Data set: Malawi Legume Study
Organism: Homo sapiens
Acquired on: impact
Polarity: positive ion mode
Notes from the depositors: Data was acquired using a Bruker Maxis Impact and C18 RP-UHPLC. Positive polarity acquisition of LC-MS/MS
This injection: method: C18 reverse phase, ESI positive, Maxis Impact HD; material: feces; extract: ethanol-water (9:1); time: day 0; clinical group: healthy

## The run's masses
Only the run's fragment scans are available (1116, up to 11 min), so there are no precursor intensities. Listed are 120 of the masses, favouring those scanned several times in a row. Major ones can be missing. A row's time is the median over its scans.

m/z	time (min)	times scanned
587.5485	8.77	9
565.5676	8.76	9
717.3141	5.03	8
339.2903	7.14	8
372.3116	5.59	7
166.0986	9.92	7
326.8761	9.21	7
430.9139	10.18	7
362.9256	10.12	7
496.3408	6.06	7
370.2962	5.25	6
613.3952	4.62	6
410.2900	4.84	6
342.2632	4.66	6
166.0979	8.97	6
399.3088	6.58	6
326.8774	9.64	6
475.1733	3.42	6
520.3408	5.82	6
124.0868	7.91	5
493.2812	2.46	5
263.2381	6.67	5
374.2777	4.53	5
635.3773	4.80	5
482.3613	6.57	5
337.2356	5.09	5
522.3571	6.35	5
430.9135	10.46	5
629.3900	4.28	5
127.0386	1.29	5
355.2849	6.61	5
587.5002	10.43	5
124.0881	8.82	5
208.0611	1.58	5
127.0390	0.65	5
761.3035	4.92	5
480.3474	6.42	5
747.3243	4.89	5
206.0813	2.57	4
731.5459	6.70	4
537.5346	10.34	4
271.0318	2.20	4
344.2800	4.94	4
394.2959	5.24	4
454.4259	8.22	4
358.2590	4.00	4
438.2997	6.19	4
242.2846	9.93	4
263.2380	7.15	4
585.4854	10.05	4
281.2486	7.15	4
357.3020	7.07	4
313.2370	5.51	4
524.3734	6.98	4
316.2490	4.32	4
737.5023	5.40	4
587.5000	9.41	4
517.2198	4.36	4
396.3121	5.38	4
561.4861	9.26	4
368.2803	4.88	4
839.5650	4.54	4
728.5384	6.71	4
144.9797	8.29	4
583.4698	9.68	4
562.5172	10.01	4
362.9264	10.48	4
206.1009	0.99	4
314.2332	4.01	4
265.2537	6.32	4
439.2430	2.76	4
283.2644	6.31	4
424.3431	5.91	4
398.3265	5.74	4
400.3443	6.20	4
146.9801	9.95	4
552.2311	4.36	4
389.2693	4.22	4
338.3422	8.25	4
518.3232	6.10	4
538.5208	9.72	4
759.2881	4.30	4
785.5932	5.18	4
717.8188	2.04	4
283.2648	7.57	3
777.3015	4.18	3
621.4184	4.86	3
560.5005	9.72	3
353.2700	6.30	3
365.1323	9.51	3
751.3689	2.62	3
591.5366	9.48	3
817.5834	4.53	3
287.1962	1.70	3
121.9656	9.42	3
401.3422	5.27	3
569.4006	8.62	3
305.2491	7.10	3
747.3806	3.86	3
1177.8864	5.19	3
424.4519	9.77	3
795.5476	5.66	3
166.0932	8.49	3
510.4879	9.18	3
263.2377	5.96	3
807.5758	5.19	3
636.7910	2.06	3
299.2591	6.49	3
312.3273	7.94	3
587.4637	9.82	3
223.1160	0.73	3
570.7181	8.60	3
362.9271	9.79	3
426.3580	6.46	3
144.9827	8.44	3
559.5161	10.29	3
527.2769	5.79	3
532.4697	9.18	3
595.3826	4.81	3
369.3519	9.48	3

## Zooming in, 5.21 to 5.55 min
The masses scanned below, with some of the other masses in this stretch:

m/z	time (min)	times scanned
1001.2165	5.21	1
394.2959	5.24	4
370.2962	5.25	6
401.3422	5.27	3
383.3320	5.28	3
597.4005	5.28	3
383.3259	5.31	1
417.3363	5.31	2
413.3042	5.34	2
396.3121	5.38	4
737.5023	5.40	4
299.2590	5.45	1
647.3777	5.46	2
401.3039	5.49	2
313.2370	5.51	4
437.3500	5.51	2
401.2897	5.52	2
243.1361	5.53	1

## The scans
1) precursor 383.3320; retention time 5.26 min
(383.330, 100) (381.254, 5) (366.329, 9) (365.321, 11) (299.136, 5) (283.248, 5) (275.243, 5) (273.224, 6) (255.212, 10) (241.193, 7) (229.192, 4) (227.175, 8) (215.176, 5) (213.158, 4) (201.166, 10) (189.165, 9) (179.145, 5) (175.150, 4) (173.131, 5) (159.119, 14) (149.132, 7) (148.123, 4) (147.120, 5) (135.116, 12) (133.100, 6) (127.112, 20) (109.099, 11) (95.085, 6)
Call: The ion is C27H43O+.

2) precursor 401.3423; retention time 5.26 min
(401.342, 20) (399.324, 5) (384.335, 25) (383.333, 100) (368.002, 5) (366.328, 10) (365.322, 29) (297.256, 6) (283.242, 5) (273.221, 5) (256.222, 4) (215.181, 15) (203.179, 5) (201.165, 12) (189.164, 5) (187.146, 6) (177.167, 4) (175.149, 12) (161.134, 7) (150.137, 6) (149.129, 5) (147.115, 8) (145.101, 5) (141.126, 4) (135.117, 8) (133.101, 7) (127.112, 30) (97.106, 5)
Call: Tentatively 24-oxocholesterol (LMST01010133), CC(C)C(=O)CCC(C)C1CCC2C3CC=C4CC(O)CCC4(C)C3CCC12C or a related isomer (C27H44O2, [M+H]+). Likely class: Steroids and steroid derivatives.
Peaks: m/z 127.112 C8H15O+; m/z 133.101 C10H13+; m/z 135.117 C10H15+; m/z 145.101 C11H13+; m/z 175.149 C13H19+; m/z 189.164 C14H21+; m/z 203.179 C15H23+; m/z 215.181 C16H23+; m/z 273.221 C19H29O+; m/z 283.242 C21H31+; m/z 365.322 C27H41+; m/z 383.333 C27H43O+; m/z 401.342 C27H45O2+ (precursor)
Ranked candidates for C27H44O2 [M+H]+: 24-oxocholesterol (LMST01010133), CC(C)C(=O)CCC(C)C1CCC2C3CC=C4CC(O)CCC4(C)C3CCC12C, p=0.13; something else, p=0.87

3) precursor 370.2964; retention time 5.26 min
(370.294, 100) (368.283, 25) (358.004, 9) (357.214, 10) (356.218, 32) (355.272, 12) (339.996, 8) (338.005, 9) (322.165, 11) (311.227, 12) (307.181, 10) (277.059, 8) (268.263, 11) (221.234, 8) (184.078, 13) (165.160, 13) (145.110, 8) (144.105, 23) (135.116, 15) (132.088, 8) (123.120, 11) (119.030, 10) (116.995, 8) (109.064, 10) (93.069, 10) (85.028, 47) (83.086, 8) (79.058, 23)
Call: Best ion formula, uncertain: C21H40NO4+.

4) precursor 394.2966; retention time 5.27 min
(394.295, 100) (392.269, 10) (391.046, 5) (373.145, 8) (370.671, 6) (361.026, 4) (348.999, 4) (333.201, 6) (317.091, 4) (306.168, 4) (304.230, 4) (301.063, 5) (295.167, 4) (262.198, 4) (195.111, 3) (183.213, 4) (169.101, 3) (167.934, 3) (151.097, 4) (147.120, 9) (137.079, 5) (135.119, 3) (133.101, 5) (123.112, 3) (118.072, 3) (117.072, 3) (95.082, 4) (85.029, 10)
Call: Best ion formula, uncertain: C23H40NO4+.

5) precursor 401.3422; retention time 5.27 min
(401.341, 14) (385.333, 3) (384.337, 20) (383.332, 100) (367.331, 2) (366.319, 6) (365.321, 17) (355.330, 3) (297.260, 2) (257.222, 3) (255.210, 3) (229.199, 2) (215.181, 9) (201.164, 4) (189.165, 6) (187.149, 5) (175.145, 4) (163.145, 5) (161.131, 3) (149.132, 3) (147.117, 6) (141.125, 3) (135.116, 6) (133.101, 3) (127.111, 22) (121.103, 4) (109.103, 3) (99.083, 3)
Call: Tentatively 24-oxocholesterol (LMST01010133), CC(C)C(=O)CCC(C)C1CCC2C3CC=C4CC(O)CCC4(C)C3CCC12C or a related isomer (C27H44O2, [M+H]+). Likely class: Steroids and steroid derivatives.
Peaks: m/z 127.111 C8H15O+; m/z 147.117 C11H15+; m/z 187.149 C14H19+; m/z 189.165 C14H21+; m/z 215.181 C16H23+; m/z 365.321 C27H41+; m/z 383.332 C27H43O+; m/z 401.341 C27H45O2+ (precursor)
Ranked candidates for C27H44O2 [M+H]+: 24-oxocholesterol (LMST01010133), CC(C)C(=O)CCC(C)C1CCC2C3CC=C4CC(O)CCC4(C)C3CCC12C, p=0.13; something else, p=0.87

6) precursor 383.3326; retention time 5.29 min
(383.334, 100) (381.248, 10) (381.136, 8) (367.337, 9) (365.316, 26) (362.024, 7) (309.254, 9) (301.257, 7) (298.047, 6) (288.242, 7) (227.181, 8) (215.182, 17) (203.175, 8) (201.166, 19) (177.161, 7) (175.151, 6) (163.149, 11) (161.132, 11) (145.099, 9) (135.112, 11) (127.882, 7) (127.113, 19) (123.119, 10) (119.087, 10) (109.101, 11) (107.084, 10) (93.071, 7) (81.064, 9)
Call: Elutes with scan 2, and the two masses fit one molecule, C27H44O2, as [M+H]+ there and [M+H-H2O]+ here. The ion is then C27H43O+.

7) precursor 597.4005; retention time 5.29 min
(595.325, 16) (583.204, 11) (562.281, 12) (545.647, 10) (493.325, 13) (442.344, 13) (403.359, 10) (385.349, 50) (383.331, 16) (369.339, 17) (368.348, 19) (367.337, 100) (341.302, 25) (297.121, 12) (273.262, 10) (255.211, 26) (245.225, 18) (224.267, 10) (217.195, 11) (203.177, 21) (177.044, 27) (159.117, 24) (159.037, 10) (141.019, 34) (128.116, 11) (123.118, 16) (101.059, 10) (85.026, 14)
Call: Best ion formula, uncertain: C33H57O9+. Likely class: Steroids and steroid derivatives.
Peaks: m/z 123.118 C9H15+; m/z 141.019 C6H5O4+; m/z 159.117 C12H15+; m/z 217.195 C16H25+; m/z 255.211 C19H27+; m/z 367.337 C27H43+; m/z 383.331 C27H43O+; m/z 385.349 C27H45O+; m/z 403.359 C27H47O2+; m/z 442.344 C29H46O3+•

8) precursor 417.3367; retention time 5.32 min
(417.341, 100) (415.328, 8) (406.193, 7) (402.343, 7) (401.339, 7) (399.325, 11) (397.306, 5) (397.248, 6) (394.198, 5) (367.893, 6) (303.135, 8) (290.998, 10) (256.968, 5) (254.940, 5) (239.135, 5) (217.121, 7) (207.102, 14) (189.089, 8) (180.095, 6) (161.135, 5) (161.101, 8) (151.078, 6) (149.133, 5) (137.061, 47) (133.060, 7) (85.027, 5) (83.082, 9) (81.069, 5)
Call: Neutral losses: H2O to 399.325. Formula candidates: C27H45O3+ 0.75. Assuming C27H45O3+: fragments: 399.325 C27H43O2+, 217.121 C14H17O2+, 207.102 C12H15O3+, 149.133 C11H17+, 137.061 C8H9O2+, 81.069 C6H9+.

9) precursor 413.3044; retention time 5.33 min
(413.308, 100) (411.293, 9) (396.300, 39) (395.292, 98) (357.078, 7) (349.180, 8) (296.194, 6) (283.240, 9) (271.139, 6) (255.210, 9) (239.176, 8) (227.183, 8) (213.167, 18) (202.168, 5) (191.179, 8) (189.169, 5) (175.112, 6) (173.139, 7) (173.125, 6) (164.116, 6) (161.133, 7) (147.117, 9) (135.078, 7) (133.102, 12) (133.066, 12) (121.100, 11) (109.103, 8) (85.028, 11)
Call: Best ion formula, uncertain: C27H41O3+.

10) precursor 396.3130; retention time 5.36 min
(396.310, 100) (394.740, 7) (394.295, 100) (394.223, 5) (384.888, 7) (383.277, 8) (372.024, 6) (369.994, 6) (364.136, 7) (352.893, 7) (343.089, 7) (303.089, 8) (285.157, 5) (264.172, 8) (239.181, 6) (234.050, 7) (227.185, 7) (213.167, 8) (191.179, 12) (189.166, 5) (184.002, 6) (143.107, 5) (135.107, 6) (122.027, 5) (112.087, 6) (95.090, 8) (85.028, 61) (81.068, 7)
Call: Best ion formula, uncertain: C23H42NO4+. This scan alone may not settle the call.

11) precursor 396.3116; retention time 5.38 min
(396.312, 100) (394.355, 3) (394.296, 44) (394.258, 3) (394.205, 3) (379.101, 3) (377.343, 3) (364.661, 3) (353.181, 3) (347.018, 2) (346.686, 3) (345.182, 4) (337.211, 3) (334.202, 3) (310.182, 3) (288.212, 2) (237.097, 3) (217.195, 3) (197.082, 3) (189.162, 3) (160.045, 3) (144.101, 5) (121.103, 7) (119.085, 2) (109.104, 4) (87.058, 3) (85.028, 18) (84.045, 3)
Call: Best ion formula, uncertain: C23H42NO4+.

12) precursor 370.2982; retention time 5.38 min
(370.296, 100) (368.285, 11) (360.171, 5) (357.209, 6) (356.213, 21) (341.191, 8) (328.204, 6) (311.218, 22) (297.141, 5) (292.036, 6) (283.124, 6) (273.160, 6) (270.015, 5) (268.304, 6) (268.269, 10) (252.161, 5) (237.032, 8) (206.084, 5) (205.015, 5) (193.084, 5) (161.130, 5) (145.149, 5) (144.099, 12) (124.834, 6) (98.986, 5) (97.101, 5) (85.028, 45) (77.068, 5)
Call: The ion is C21H40NO4+. This scan alone may not settle the call.

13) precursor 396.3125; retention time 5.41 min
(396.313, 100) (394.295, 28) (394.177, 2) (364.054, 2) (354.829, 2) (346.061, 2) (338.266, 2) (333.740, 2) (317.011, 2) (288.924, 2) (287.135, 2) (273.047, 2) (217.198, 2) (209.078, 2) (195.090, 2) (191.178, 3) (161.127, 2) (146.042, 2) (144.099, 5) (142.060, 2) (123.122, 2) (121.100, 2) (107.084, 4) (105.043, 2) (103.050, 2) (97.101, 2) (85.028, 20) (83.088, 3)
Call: Best ion formula, uncertain: C23H42NO4+.

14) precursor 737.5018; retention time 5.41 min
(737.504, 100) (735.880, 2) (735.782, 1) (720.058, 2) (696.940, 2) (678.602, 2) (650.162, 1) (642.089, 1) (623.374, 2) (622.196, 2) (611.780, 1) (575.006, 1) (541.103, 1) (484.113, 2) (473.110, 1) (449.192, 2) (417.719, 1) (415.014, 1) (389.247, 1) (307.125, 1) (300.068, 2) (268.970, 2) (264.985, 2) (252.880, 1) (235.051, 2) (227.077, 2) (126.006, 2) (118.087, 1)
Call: Best ion formula, uncertain: C36H74NaO13+. This ion alone may not settle the call.

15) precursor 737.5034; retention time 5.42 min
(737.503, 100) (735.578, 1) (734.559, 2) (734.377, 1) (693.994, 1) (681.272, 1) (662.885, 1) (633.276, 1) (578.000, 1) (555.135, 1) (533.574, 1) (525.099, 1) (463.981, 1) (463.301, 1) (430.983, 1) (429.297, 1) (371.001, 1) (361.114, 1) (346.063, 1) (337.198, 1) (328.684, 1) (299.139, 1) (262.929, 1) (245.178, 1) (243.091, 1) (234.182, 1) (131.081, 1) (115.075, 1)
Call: Best ion formula, uncertain: C36H74NaO13+. This ion alone may not settle the call.

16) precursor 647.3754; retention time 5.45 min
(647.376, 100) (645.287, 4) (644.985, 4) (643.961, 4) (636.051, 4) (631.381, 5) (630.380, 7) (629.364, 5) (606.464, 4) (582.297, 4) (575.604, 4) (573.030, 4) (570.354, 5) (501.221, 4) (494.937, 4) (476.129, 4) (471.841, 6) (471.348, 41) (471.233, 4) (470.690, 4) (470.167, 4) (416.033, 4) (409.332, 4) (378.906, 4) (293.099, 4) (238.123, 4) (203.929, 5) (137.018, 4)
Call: Best ion formula, uncertain: C34H56NaO10+.
Peaks: m/z 293.099 C13H18NaO6+; m/z 409.332 C25H45O4+; m/z 471.233 C25H36NaO7+; m/z 471.348 C30H47O4+; m/z 629.364 C34H54NaO9+; m/z 647.376 C34H56NaO10+ (precursor)

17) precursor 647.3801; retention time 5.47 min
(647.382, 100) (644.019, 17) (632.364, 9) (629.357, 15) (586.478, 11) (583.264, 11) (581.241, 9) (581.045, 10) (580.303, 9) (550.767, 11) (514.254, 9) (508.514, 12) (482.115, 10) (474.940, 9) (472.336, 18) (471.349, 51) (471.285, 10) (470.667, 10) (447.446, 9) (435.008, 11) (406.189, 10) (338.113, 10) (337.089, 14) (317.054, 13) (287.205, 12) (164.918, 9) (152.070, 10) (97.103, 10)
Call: Neutral losses: C6H8O6 to 471.349.

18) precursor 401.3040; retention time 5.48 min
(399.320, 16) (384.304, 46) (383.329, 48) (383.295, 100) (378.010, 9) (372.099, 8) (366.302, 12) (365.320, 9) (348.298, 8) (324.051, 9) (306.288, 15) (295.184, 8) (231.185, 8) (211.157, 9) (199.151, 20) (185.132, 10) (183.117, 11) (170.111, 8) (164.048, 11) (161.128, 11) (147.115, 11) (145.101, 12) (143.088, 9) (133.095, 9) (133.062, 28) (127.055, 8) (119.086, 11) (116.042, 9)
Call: Best ion formula, uncertain: C26H41O3+.
Peaks: m/z 119.086 C9H11+; m/z 127.055 C10H7+; m/z 145.101 C11H13+; m/z 183.117 C14H15+; m/z 185.132 C14H17+; m/z 383.295 C26H39O2+; m/z 384.304 C26H40O2+•

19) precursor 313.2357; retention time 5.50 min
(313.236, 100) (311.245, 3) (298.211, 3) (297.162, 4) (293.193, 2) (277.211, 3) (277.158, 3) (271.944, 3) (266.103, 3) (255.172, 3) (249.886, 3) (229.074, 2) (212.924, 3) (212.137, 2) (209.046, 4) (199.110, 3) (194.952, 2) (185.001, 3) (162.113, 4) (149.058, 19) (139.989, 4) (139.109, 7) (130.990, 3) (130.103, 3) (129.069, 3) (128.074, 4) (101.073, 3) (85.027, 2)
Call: Best ion formula, uncertain: C18H33O4+. This scan alone may not settle the call.

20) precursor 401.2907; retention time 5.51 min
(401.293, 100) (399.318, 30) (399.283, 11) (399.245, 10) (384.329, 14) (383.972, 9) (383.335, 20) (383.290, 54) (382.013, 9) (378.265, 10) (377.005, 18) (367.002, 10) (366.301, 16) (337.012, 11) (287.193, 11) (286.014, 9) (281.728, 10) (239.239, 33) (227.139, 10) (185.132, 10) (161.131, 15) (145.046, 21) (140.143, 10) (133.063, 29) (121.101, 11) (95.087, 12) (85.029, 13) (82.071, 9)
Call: Neutral losses: C6H10O5 to 239.239. Small ions: 140.143 C9H18N+, 121.101 C9H13+, 85.029 C4H5O2+.

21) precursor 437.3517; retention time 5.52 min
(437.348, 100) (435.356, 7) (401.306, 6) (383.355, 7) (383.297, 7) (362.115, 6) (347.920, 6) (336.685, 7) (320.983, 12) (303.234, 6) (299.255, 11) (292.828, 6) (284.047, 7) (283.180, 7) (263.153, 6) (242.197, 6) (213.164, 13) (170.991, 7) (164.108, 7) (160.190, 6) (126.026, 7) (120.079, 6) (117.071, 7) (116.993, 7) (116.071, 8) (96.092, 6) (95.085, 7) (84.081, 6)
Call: Best ion formula, uncertain: C24H45N4O3+. This scan alone may not settle the call.

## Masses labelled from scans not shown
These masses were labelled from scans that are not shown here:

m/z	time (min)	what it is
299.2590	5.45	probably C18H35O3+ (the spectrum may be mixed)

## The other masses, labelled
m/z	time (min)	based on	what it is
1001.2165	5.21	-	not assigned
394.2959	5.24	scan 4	tentatively C23H40NO4+
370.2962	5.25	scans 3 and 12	tentatively C21H40NO4+
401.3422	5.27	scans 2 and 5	tentatively 24-oxocholesterol (LMST01010133) or an isomer, C27H44O2 [M+H]+
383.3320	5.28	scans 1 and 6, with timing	probably [M+H-H2O]+ of the molecule that gives 401.3422 (tentatively 24-oxocholesterol (LMST01010133) or an isomer)
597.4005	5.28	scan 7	tentatively C33H57O9+
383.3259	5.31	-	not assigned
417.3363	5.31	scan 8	not assigned
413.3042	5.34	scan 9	tentatively C27H41O3+
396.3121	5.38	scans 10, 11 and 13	tentatively C23H42NO4+
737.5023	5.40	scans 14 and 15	tentatively C36H74NaO13+
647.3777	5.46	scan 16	tentatively C34H56NaO10+
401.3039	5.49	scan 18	tentatively C26H41O3+
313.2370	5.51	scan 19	tentatively C18H33O4+
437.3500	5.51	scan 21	tentatively C24H45N4O3+
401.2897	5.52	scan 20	not assigned
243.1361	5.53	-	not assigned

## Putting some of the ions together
- At 5.27 min, 2 masses probably come from one molecule, tentatively 24-oxocholesterol (LMST01010133) or an isomer (C27H44O2): 401.3422 [M+H]+ and 383.3320 [M+H-H2O]+.